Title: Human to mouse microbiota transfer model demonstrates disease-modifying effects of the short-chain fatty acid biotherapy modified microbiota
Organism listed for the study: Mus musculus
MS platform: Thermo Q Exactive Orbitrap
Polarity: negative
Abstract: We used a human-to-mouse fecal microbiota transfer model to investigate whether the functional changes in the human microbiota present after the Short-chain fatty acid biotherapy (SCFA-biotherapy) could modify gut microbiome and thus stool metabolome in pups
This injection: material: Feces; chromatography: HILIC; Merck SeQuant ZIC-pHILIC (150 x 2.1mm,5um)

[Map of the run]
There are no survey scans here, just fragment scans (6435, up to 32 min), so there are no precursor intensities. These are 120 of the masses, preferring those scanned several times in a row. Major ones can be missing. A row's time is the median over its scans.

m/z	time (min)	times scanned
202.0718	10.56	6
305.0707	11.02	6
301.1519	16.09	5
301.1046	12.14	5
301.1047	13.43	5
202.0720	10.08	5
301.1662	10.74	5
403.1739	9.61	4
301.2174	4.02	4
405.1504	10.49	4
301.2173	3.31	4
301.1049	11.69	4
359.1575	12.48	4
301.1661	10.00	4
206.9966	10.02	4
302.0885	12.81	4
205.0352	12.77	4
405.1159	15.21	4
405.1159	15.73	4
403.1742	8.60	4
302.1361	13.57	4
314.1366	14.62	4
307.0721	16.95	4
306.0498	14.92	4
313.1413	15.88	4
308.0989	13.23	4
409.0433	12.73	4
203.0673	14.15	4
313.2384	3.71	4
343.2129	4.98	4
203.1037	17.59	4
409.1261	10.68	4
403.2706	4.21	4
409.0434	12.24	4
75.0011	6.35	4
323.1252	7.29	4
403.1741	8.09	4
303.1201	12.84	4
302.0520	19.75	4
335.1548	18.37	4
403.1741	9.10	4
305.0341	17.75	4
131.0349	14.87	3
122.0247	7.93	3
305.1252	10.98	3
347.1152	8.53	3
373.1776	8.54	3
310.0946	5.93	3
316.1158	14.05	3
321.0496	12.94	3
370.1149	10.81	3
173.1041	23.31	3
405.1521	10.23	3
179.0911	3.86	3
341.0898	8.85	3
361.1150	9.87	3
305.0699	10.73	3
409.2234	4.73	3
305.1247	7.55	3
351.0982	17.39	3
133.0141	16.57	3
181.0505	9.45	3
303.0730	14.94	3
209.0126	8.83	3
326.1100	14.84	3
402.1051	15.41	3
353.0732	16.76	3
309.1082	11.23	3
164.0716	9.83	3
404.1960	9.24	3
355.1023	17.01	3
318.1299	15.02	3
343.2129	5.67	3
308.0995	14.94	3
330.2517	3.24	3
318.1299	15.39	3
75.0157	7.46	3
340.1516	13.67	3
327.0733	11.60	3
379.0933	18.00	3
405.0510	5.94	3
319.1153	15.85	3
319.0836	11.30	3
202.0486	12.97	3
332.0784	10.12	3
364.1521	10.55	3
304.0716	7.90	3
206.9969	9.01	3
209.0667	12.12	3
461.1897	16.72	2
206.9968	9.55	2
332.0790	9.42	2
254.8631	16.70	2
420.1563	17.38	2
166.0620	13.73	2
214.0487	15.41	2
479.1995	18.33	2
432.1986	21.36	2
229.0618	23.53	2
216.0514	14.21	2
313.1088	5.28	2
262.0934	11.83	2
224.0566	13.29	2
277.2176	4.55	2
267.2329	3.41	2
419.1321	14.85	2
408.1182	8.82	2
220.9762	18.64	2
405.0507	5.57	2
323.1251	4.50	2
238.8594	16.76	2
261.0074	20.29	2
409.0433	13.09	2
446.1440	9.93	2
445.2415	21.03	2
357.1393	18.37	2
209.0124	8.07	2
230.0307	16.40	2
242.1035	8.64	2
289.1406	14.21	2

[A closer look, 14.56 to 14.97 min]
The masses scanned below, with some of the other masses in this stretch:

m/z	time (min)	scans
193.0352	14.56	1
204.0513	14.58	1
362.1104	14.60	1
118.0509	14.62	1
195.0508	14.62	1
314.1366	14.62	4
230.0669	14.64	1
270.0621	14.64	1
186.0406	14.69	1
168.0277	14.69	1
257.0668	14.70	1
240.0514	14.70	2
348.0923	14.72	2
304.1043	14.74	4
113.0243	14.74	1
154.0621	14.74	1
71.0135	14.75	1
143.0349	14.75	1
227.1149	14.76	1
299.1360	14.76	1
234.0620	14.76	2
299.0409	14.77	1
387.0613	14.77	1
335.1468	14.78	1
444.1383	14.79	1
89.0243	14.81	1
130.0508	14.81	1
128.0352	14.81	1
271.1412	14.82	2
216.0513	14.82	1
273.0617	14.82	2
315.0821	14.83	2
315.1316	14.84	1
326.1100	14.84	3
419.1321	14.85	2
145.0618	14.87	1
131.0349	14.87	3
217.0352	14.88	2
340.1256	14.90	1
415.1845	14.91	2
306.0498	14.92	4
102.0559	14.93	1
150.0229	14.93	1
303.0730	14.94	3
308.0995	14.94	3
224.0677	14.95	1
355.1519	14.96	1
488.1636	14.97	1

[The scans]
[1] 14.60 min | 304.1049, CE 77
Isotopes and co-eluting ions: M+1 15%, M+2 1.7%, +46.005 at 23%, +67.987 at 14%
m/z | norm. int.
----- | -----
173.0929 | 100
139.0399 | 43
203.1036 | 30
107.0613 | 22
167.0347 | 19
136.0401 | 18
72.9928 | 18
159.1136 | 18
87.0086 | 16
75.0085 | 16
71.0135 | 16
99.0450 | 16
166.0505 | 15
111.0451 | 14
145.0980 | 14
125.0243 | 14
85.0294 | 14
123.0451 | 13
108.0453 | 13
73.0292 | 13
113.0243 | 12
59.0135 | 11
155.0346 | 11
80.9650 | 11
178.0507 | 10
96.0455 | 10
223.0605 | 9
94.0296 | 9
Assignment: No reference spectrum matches. No formula scored well. By mass alone: 173.0929 C7H13N2O3-, 159.1136 C7H15N2O2-, 145.0980 C6H13N2O2-, 139.0399 C7H7O3-, 125.0243 C6H5O3-, 123.0451 C7H7O2-, 113.0243 C5H5O3-, 111.0451 C6H7O2-, 108.0453 C6H6NO-, 107.0613 C6H7N2-, 99.0450 C5H7O2-, 96.0455 C5H6NO-, 94.0296 C5H4NO-, 87.0086 C3H3O3-, 85.0294 C4H5O2-, 75.0085 C2H3O3-, 73.0292 C3H5O2-, 72.9928 C2HO3-, 71.0135 C3H3O2-, 59.0135 C2H3O2-.

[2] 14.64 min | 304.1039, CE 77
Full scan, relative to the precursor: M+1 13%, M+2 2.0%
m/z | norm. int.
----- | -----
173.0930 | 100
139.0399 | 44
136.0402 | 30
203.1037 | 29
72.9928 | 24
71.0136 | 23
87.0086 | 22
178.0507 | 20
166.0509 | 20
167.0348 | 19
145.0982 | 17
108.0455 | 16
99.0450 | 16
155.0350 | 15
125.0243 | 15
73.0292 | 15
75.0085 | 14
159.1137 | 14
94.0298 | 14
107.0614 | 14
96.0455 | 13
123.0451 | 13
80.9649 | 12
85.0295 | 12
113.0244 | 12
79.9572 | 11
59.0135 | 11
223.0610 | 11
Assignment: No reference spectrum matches. No formula scored well. By mass alone: 173.0930 C7H13N2O3-, 155.0350 C7H7O4-, 145.0982 C6H13N2O2-, 139.0399 C7H7O3-, 125.0243 C6H5O3-, 123.0451 C7H7O2-, 113.0244 C5H5O3-, 108.0455 C6H6NO-, 107.0614 C6H7N2-, 99.0450 C5H7O2-, 96.0455 C5H6NO-, 94.0298 C5H4NO-, 87.0086 C3H3O3-, 85.0295 C4H5O2-, 75.0085 C2H3O3-, 73.0292 C3H5O2-, 72.9928 C2HO3-, 71.0136 C3H3O2-, 59.0135 C2H3O2-.

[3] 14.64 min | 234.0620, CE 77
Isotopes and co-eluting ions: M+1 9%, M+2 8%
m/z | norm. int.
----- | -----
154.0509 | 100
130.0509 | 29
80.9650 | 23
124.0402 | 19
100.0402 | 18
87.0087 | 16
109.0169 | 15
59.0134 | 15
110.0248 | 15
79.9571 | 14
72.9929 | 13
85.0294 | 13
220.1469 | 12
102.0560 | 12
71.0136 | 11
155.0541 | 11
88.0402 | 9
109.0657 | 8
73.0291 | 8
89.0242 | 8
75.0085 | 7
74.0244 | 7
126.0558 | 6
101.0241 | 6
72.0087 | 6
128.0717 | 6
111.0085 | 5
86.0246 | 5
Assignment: Likely formula C8H13NO7 ([M-H]-, ion C8H12NO7-). Estimated probability 0.97.
Fragment ions: 154.0509 C7H8NO3- loss of CH4O4; 130.0509 C5H8NO3-; 128.0717 C6H10NO2-; 126.0558 C6H8NO2-; 124.0402 C6H6NO2-; 111.0085 C5H3O3-; 110.0248 C5H4NO2-; 109.0657 C7H9O-; 109.0169 C5H3NO2-•; 102.0560 C4H8NO2-; 101.0241 C4H5O3-; 100.0402 C4H6NO2-; 89.0242 C3H5O3-; 88.0402 C3H6NO2-; 87.0087 C3H3O3-; 86.0246 C3H4NO2-; 85.0294 C4H5O2-; 75.0085 C2H3O3-; 74.0244 C2H4NO2-; 73.0291 C3H5O2-; 72.9929 C2HO3-; 72.0087 C2H2NO2-; 71.0136 C3H3O2-; 59.0134 C2H3O2-

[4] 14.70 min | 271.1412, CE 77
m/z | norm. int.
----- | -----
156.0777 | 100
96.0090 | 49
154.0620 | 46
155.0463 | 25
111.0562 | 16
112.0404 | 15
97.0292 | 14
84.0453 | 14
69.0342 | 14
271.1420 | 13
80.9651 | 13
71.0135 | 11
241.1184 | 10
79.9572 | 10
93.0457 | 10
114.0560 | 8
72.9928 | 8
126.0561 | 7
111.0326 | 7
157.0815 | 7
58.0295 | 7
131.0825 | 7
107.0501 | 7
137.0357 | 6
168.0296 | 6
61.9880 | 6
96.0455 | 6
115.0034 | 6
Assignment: Ion formula C11H19N4O4-; adduct and structure open. Estimated probability 0.93. Class: Carboxylic acids and derivatives.
Fragment ions: 271.1420 C11H19N4O4- precursor; 168.0296 C7H6NO4-; 156.0777 C6H10N3O2-; 155.0463 C6H7N2O3-; 154.0620 C6H8N3O2-; 137.0357 C6H5N2O2-; 131.0825 C5H11N2O2-; 126.0561 C6H8NO2-; 115.0034 C4H3O4-; 114.0560 C5H8NO2-; 112.0404 C5H6NO2-; 111.0562 C5H7N2O-; 107.0501 C7H7O-; 97.0292 C5H5O2-; 96.0455 C5H6NO-; 96.0090 C4H2NO2-; 93.0457 C5H5N2-; 84.0453 C4H6NO-; 72.9928 C2HO3-; 71.0135 C3H3O2-; 69.0342 C4H5O-; 58.0295 C2H4NO-

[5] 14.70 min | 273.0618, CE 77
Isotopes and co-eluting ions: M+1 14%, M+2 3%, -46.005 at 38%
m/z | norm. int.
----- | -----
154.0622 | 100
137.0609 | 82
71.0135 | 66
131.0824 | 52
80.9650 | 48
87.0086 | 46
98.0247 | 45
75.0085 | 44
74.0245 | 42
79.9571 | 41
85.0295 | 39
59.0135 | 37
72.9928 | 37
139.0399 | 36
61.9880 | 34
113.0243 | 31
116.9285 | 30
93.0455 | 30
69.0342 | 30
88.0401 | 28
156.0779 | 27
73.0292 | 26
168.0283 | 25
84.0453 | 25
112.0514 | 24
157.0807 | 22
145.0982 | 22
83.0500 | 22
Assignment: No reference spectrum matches. No formula scored well. By mass alone: 154.0622 C6H8N3O2-, 139.0399 C7H7O3-, 137.0609 C8H9O2-, 113.0243 C5H5O3-, 112.0514 C4H6N3O-, 98.0247 C4H4NO2-, 93.0455 C5H5N2-, 88.0401 C3H6NO2-, 87.0086 C3H3O3-, 85.0295 C4H5O2-, 84.0453 C4H6NO-, 83.0500 C5H7O-, 75.0085 C2H3O3-, 74.0245 C2H4NO2-, 73.0292 C3H5O2-, 72.9928 C2HO3-, 71.0135 C3H3O2-, 69.0342 C4H5O-, 59.0135 C2H3O2-. Commonly read as 113.0243 (hexuronic acid or hexose fragment), 74.0245 (glycinate), though other structures fit.

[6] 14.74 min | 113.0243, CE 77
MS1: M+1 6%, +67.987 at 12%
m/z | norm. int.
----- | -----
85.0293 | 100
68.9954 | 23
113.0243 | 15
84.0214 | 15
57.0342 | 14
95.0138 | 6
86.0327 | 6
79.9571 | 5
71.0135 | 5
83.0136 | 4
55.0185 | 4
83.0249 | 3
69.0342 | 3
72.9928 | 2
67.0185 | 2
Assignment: Ion formula C5H5O3-; adduct and structure open. Estimated probability 1.00.
Fragment ions: 113.0243 C5H5O3- precursor; 95.0138 C5H3O2- loss of H2O; 85.0293 C4H5O2- loss of CO; 83.0136 C4H3O2- loss of CH2O; 71.0135 C3H3O2- loss of C2H2O; 57.0342 C3H5O- loss of C2O2

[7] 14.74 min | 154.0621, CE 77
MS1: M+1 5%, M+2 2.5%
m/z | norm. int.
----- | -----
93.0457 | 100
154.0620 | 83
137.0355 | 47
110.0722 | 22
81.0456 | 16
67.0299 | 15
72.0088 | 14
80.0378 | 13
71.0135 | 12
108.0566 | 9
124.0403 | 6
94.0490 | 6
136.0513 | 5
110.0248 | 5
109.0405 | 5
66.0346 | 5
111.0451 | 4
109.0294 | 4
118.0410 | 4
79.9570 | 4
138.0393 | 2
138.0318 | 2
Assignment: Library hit: histidine; C6H9N3O2; [M-H]-; NC(Cc1cnc[nH]1)C(=O)O.
Fragment ions: 154.0620 C6H8N3O2- precursor; 137.0355 C6H5N2O2- loss of NH3; 136.0513 C6H6N3O- loss of H2O; 118.0410 C6H4N3- loss of 2 H2O; 110.0722 C5H8N3- loss of CO2; 109.0405 C5H5N2O- loss of CH3NO; 108.0566 C5H6N3- loss of CH2O2; 93.0457 C5H5N2- loss of CH3NO2; 81.0456 C4H5N2- (*Cc1cnc[nH]1); 80.0378 C4H4N2-•; 72.0088 C2H2NO2- loss of C4H6N2; 67.0299 C3H3N2- loss of C3H5NO2; 66.0346 C4H4N- loss of C2H4N2O2

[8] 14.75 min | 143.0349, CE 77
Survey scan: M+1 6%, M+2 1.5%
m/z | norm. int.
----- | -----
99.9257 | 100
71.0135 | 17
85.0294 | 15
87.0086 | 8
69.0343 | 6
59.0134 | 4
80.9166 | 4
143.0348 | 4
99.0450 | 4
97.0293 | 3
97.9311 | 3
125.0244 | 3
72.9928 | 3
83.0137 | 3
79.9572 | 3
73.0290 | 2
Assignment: Ion formula C6H7O4-; adduct and structure open. Much of the strong signal is not assigned to this ion.

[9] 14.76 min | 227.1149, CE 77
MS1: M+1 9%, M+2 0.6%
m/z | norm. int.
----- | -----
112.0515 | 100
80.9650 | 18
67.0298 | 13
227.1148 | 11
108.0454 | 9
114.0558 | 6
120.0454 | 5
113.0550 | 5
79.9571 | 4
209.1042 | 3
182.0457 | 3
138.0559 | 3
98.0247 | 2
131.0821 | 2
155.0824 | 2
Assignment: Formula only (level 4): ion C9H15N4O3-; adduct uncertain.
Fragment ions: 227.1148 C9H15N4O3- precursor; 120.0454 C7H6NO-; 112.0515 C4H6N3O-; 108.0454 C6H6NO-; 67.0298 C3H3N2-

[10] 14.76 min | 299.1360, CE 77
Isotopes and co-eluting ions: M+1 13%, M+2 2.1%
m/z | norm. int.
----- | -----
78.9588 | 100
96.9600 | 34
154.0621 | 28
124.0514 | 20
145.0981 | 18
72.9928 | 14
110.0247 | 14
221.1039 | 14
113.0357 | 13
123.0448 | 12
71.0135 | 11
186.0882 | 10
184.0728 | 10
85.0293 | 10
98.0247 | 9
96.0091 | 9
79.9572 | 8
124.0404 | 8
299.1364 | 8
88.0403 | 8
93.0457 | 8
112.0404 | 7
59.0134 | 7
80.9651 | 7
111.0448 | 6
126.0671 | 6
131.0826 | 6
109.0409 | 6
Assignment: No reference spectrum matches. No formula scored well. By mass alone: 154.0621 C6H8N3O2-, 145.0981 C6H13N2O2-, 131.0826 C5H11N2O2-, 126.0671 C5H8N3O-, 124.0514 C5H6N3O-, 124.0404 C6H6NO2-, 123.0448 C7H7O2-, 113.0357 C4H5N2O2-, 112.0404 C5H6NO2-, 111.0448 C6H7O2-, 110.0247 C5H4NO2-, 109.0409 C5H5N2O-, 98.0247 C4H4NO2-, 96.0091 C4H2NO2-, 93.0457 C5H5N2-, 88.0403 C3H6NO2-, 85.0293 C4H5O2-, 72.9928 C2HO3-, 71.0135 C3H3O2-, 59.0134 C2H3O2-.

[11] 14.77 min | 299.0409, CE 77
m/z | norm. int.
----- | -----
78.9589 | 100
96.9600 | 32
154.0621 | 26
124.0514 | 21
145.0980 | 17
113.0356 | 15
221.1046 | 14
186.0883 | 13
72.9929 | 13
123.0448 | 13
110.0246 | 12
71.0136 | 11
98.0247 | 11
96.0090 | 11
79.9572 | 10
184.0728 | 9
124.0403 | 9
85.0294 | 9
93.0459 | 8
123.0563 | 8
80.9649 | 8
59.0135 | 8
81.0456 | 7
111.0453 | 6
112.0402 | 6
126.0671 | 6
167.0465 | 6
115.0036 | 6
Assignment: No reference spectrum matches. No formula scored well. By mass alone: 124.0514 C5H6N3O-, 124.0403 C6H6NO2-, 123.0448 C7H7O2-, 115.0036 C4H3O4-, 113.0356 C4H5N2O2-, 112.0402 C5H6NO2-, 111.0453 C6H7O2-, 110.0246 C5H4NO2-, 98.0247 C4H4NO2-, 96.0090 C4H2NO2-, 93.0459 C5H5N2-, 85.0294 C4H5O2-, 81.0456 C4H5N2-, 72.9929 C2HO3-, 71.0136 C3H3O2-, 59.0135 C2H3O2-. The spectrum may be mixed.

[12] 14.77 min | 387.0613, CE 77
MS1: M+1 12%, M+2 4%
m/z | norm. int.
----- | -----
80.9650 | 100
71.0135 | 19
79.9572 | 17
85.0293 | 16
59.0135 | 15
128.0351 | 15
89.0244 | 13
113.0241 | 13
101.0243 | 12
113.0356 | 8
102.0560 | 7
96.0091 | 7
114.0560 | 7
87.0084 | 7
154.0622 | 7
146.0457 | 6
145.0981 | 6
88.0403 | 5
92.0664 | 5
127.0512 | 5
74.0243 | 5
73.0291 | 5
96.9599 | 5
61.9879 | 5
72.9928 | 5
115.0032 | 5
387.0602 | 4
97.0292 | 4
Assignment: Likely formula C12H20O12S ([M-H]-, ion C12H19O12S-). Estimated probability 0.84.
Fragment ions: 387.0602 C12H19O12S- precursor; 115.0032 C4H3O4-; 113.0241 C5H5O3-; 101.0243 C4H5O3-; 97.0292 C5H5O2-; 96.9599 HO4S-; 89.0244 C3H5O3-; 87.0084 C3H3O3-; 85.0293 C4H5O2-; 80.9650 HO3S-; 73.0291 C3H5O2-; 72.9928 C2HO3-; 71.0135 C3H3O2-; 59.0135 C2H3O2-

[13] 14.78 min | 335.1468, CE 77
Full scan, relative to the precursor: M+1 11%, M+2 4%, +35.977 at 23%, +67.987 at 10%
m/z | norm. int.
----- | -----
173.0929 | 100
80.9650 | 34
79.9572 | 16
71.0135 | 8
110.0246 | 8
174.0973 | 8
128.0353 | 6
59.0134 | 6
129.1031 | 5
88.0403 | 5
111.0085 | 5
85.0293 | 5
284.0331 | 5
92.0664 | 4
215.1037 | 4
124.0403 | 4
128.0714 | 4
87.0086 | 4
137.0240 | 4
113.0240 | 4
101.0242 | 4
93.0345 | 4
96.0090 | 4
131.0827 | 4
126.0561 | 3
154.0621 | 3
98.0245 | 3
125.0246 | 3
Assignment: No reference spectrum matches. Formula candidates: C14H27N2O3S2- 0.22. Mass differences fit C6H10O5 to 173.0929. By mass alone: 173.0929 C7H13N2O3-, 129.1031 C6H13N2O-, 128.0353 C5H6NO3-, 111.0085 C5H3O3-, 110.0246 C5H4NO2-, 88.0403 C3H6NO2-, 71.0135 C3H3O2-, 59.0134 C2H3O2-.

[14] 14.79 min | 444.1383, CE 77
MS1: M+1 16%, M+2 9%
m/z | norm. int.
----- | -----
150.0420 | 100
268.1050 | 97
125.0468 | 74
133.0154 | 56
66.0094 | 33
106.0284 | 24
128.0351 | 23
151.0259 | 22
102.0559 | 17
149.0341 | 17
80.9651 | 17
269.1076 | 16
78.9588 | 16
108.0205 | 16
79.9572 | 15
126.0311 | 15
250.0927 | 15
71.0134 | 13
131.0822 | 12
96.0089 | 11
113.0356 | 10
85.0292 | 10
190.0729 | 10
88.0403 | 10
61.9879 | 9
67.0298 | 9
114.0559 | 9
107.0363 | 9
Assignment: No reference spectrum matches. Formula candidates: C17H26N5O5S2- 0.20. Mass differences fit C6H8O6 to 268.1050. By mass alone: 131.0822 C5H11N2O2-, 128.0351 C5H6NO3-, 114.0559 C5H8NO2-, 113.0356 C4H5N2O2-, 108.0205 C4H2N3O-, 107.0363 C4H3N4-, 102.0559 C4H8NO2-, 96.0089 C4H2NO2-, 88.0403 C3H6NO2-, 85.0292 C4H5O2-, 71.0134 C3H3O2-, 67.0298 C3H3N2-.

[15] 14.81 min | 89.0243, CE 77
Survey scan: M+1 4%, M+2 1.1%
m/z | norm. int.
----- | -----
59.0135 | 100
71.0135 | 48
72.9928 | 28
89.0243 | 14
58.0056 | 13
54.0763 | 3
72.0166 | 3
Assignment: Ion formula C3H5O3-; adduct and structure open. Estimated probability 1.00. Class: Organooxygen compounds.
Fragment ions: 89.0243 C3H5O3- precursor; 72.9928 C2HO3- loss of CH4; 71.0135 C3H3O2- loss of H2O; 59.0135 C2H3O2- loss of CH2O

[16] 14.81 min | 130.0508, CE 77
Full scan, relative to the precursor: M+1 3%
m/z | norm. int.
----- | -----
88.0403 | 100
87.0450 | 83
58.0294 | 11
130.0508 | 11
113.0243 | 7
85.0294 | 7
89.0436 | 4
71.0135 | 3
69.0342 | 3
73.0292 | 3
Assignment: Ion formula C5H8NO3-; adduct and structure open. Estimated probability 1.00. Class: Carboxylic acids and derivatives.
Fragment ions: 130.0508 C5H8NO3- precursor; 113.0243 C5H5O3- loss of NH3; 88.0403 C3H6NO2- loss of C2H2O; 87.0450 C4H7O2- loss of HNCO; 85.0294 C4H5O2- loss of CH3NO; 58.0294 C2H4NO- loss of C3H4O2

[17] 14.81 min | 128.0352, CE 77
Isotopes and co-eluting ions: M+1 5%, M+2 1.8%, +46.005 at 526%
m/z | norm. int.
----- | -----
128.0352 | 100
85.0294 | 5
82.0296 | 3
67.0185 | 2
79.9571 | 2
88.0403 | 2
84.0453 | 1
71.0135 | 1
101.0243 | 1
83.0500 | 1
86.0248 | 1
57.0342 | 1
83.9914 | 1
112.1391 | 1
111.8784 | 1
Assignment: Ion formula C5H6NO3-; adduct and structure open. Estimated probability 1.00.
Fragment ions: 128.0352 C5H6NO3- precursor; 101.0243 C4H5O3- loss of HCN; 86.0248 C3H4NO2- loss of C2H2O; 85.0294 C4H5O2- loss of HNCO; 84.0453 C4H6NO- loss of CO2; 82.0296 C4H4NO- loss of CH2O2; 71.0135 C3H3O2- loss of C2H3NO; 67.0185 C4H3O- loss of CH3NO2; 57.0342 C3H5O- loss of C2HNO2

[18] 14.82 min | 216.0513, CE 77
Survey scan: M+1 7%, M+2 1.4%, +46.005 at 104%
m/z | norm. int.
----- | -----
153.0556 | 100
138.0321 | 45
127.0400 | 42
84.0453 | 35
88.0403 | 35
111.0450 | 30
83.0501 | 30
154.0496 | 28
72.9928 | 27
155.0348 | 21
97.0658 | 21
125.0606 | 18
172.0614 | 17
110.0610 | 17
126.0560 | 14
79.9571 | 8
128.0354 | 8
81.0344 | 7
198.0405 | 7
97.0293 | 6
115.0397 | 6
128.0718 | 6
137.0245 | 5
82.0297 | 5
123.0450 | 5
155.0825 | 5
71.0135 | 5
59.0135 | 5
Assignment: Ion formula C8H10NO6-; adduct and structure open. Estimated probability 0.99. Class: Carboxylic acids and derivatives.
Fragment ions: 198.0405 C8H8NO5- loss of H2O; 172.0614 C7H10NO4- loss of CO2; 155.0348 C7H7O4- loss of CH3NO2; 138.0321 C7H6O3-•; 137.0245 C7H5O3- loss of CH5NO3; 128.0718 C6H10NO2- loss of C2O4; 128.0354 C5H6NO3- loss of C3H4O3; 127.0400 C6H7O3- loss of C2H3NO3; 126.0560 C6H8NO2- loss of C2H2O4; 125.0606 C7H9O2- loss of CHNO4; 123.0450 C7H7O2- loss of CH3NO4; 115.0397 C5H7O3-; 111.0450 C6H7O2-; 110.0610 C6H8NO-; 97.0658 C6H9O-; 97.0293 C5H5O2-; 88.0403 C3H6NO2-; 84.0453 C4H6NO-; 83.0501 C5H7O-; 82.0297 C4H4NO-; 81.0344 C5H5O-; 72.9928 C2HO3-; 71.0135 C3H3O2-; 59.0135 C2H3O2-

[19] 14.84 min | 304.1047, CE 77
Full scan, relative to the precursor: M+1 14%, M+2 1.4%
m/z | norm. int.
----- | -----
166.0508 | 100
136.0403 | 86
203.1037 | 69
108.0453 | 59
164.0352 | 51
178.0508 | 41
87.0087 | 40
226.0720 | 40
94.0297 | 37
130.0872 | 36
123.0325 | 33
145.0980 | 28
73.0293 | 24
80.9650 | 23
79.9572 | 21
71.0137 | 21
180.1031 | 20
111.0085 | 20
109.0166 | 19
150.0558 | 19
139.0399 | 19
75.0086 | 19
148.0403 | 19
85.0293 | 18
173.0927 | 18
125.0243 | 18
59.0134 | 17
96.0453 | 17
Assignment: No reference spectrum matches. No formula scored well. By mass alone: 173.0927 C7H13N2O3-, 145.0980 C6H13N2O2-, 139.0399 C7H7O3-, 130.0872 C6H12NO2-, 125.0243 C6H5O3-, 111.0085 C5H3O3-, 108.0453 C6H6NO-, 96.0453 C5H6NO-, 94.0297 C5H4NO-, 87.0087 C3H3O3-, 85.0293 C4H5O2-, 75.0086 C2H3O3-, 73.0293 C3H5O2-, 71.0137 C3H3O2-, 59.0134 C2H3O2-.

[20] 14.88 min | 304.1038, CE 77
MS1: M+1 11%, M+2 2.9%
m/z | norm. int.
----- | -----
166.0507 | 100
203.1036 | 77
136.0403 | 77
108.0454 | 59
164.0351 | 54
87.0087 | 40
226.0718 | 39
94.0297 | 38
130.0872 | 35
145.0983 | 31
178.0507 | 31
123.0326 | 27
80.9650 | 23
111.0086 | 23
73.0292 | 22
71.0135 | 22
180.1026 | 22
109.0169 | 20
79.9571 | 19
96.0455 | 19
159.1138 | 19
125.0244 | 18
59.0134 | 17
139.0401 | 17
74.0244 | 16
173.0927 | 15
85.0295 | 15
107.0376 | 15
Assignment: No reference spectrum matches. No formula scored well. By mass alone: 173.0927 C7H13N2O3-, 145.0983 C6H13N2O2-, 139.0401 C7H7O3-, 130.0872 C6H12NO2-, 125.0244 C6H5O3-, 111.0086 C5H3O3-, 108.0454 C6H6NO-, 96.0455 C5H6NO-, 94.0297 C5H4NO-, 87.0087 C3H3O3-, 85.0295 C4H5O2-, 74.0244 C2H4NO2-, 73.0292 C3H5O2-, 71.0135 C3H3O2-, 59.0134 C2H3O2-. Commonly read as 74.0244 (glycinate), though other structures fit.

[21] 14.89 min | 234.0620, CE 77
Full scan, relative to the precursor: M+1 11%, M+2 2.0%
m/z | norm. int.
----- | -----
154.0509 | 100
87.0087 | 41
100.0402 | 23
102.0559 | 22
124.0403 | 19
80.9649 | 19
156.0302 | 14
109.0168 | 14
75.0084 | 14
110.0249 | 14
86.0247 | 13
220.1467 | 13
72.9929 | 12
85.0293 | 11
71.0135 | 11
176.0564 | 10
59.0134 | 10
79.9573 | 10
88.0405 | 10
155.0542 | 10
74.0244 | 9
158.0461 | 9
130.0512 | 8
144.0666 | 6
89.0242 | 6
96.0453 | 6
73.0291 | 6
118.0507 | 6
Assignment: Likely formula C8H13NO7 ([M-H]-, ion C8H12NO7-). Estimated probability 0.97.
Fragment ions: 176.0564 C6H10NO5- loss of C2H2O2; 158.0461 C6H8NO4- loss of C2H4O3; 156.0302 C6H6NO4- loss of C2H6O3; 154.0509 C7H8NO3- loss of CH4O4; 144.0666 C6H10NO3- loss of C2H2O4; 130.0512 C5H8NO3-; 124.0403 C6H6NO2-; 118.0507 C4H8NO3-; 110.0249 C5H4NO2-; 109.0168 C5H3NO2-•; 102.0559 C4H8NO2-; 100.0402 C4H6NO2-; 96.0453 C5H6NO-; 89.0242 C3H5O3-; 88.0405 C3H6NO2-; 87.0087 C3H3O3-; 86.0247 C3H4NO2-; 85.0293 C4H5O2-; 75.0084 C2H3O3-; 74.0244 C2H4NO2-; 73.0291 C3H5O2-; 72.9929 C2HO3-; 71.0135 C3H3O2-; 59.0134 C2H3O2-

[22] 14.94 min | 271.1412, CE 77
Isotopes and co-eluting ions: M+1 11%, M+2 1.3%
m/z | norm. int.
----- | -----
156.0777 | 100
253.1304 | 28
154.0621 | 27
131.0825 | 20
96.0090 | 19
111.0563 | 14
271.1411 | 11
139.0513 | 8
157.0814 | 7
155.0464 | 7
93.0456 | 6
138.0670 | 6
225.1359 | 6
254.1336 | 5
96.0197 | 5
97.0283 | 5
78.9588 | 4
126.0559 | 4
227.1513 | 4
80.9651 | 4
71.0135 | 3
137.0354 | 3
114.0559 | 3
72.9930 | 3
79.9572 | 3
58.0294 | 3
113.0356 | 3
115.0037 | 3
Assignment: Ion formula C11H19N4O4-; adduct and structure open. Estimated probability 0.93. Class: Carboxylic acids and derivatives.
Fragment ions: 271.1411 C11H19N4O4- precursor; 253.1304 C11H17N4O3- loss of H2O; 225.1359 C10H17N4O2- loss of CH2O2; 156.0777 C6H10N3O2-; 155.0464 C6H7N2O3-; 154.0621 C6H8N3O2-; 139.0513 C6H7N2O2-; 138.0670 C6H8N3O-; 131.0825 C5H11N2O2-; 126.0559 C6H8NO2-; 111.0563 C5H7N2O-; 96.0197 C3H2N3O-; 96.0090 C4H2NO2-; 93.0456 C5H5N2-

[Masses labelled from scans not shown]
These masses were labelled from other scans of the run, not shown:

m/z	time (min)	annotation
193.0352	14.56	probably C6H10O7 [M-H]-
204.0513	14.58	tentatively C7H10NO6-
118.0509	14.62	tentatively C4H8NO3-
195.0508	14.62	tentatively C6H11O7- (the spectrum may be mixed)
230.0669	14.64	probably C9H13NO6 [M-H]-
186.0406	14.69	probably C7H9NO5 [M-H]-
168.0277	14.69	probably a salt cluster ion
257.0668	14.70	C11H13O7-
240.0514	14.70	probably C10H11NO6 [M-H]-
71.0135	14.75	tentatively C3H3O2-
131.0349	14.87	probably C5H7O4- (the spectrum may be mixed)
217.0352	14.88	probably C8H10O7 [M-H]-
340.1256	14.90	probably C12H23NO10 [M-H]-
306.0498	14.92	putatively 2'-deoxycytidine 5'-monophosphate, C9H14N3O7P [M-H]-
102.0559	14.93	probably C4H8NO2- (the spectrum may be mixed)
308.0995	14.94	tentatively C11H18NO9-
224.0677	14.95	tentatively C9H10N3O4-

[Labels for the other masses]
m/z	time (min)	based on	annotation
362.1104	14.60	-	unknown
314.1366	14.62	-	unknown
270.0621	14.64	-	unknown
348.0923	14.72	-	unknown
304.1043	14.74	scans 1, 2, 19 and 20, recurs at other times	unknown (perhaps background, or a peak's tail)
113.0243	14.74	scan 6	C5H5O3-
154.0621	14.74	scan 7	putatively histidine, C6H9N3O2 [M-H]-
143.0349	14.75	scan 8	probably C6H7O4- (the spectrum may be mixed)
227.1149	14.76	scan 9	C9H15N4O3-
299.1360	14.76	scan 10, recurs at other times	unknown (perhaps background, or a peak's tail)
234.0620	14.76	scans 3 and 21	probably C8H13NO7 [M-H]-
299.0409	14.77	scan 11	unknown
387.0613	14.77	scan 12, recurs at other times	probably C12H20O12S [M-H]- (perhaps background, or a peak's tail)
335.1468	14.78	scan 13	unknown
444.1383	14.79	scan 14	unknown
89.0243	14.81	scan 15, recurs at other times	C3H5O3- (perhaps background, or a peak's tail)
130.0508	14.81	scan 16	C5H8NO3-
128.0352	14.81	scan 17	C5H6NO3-
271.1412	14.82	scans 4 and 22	C11H19N4O4-
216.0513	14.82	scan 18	C8H10NO6-
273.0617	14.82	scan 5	unknown
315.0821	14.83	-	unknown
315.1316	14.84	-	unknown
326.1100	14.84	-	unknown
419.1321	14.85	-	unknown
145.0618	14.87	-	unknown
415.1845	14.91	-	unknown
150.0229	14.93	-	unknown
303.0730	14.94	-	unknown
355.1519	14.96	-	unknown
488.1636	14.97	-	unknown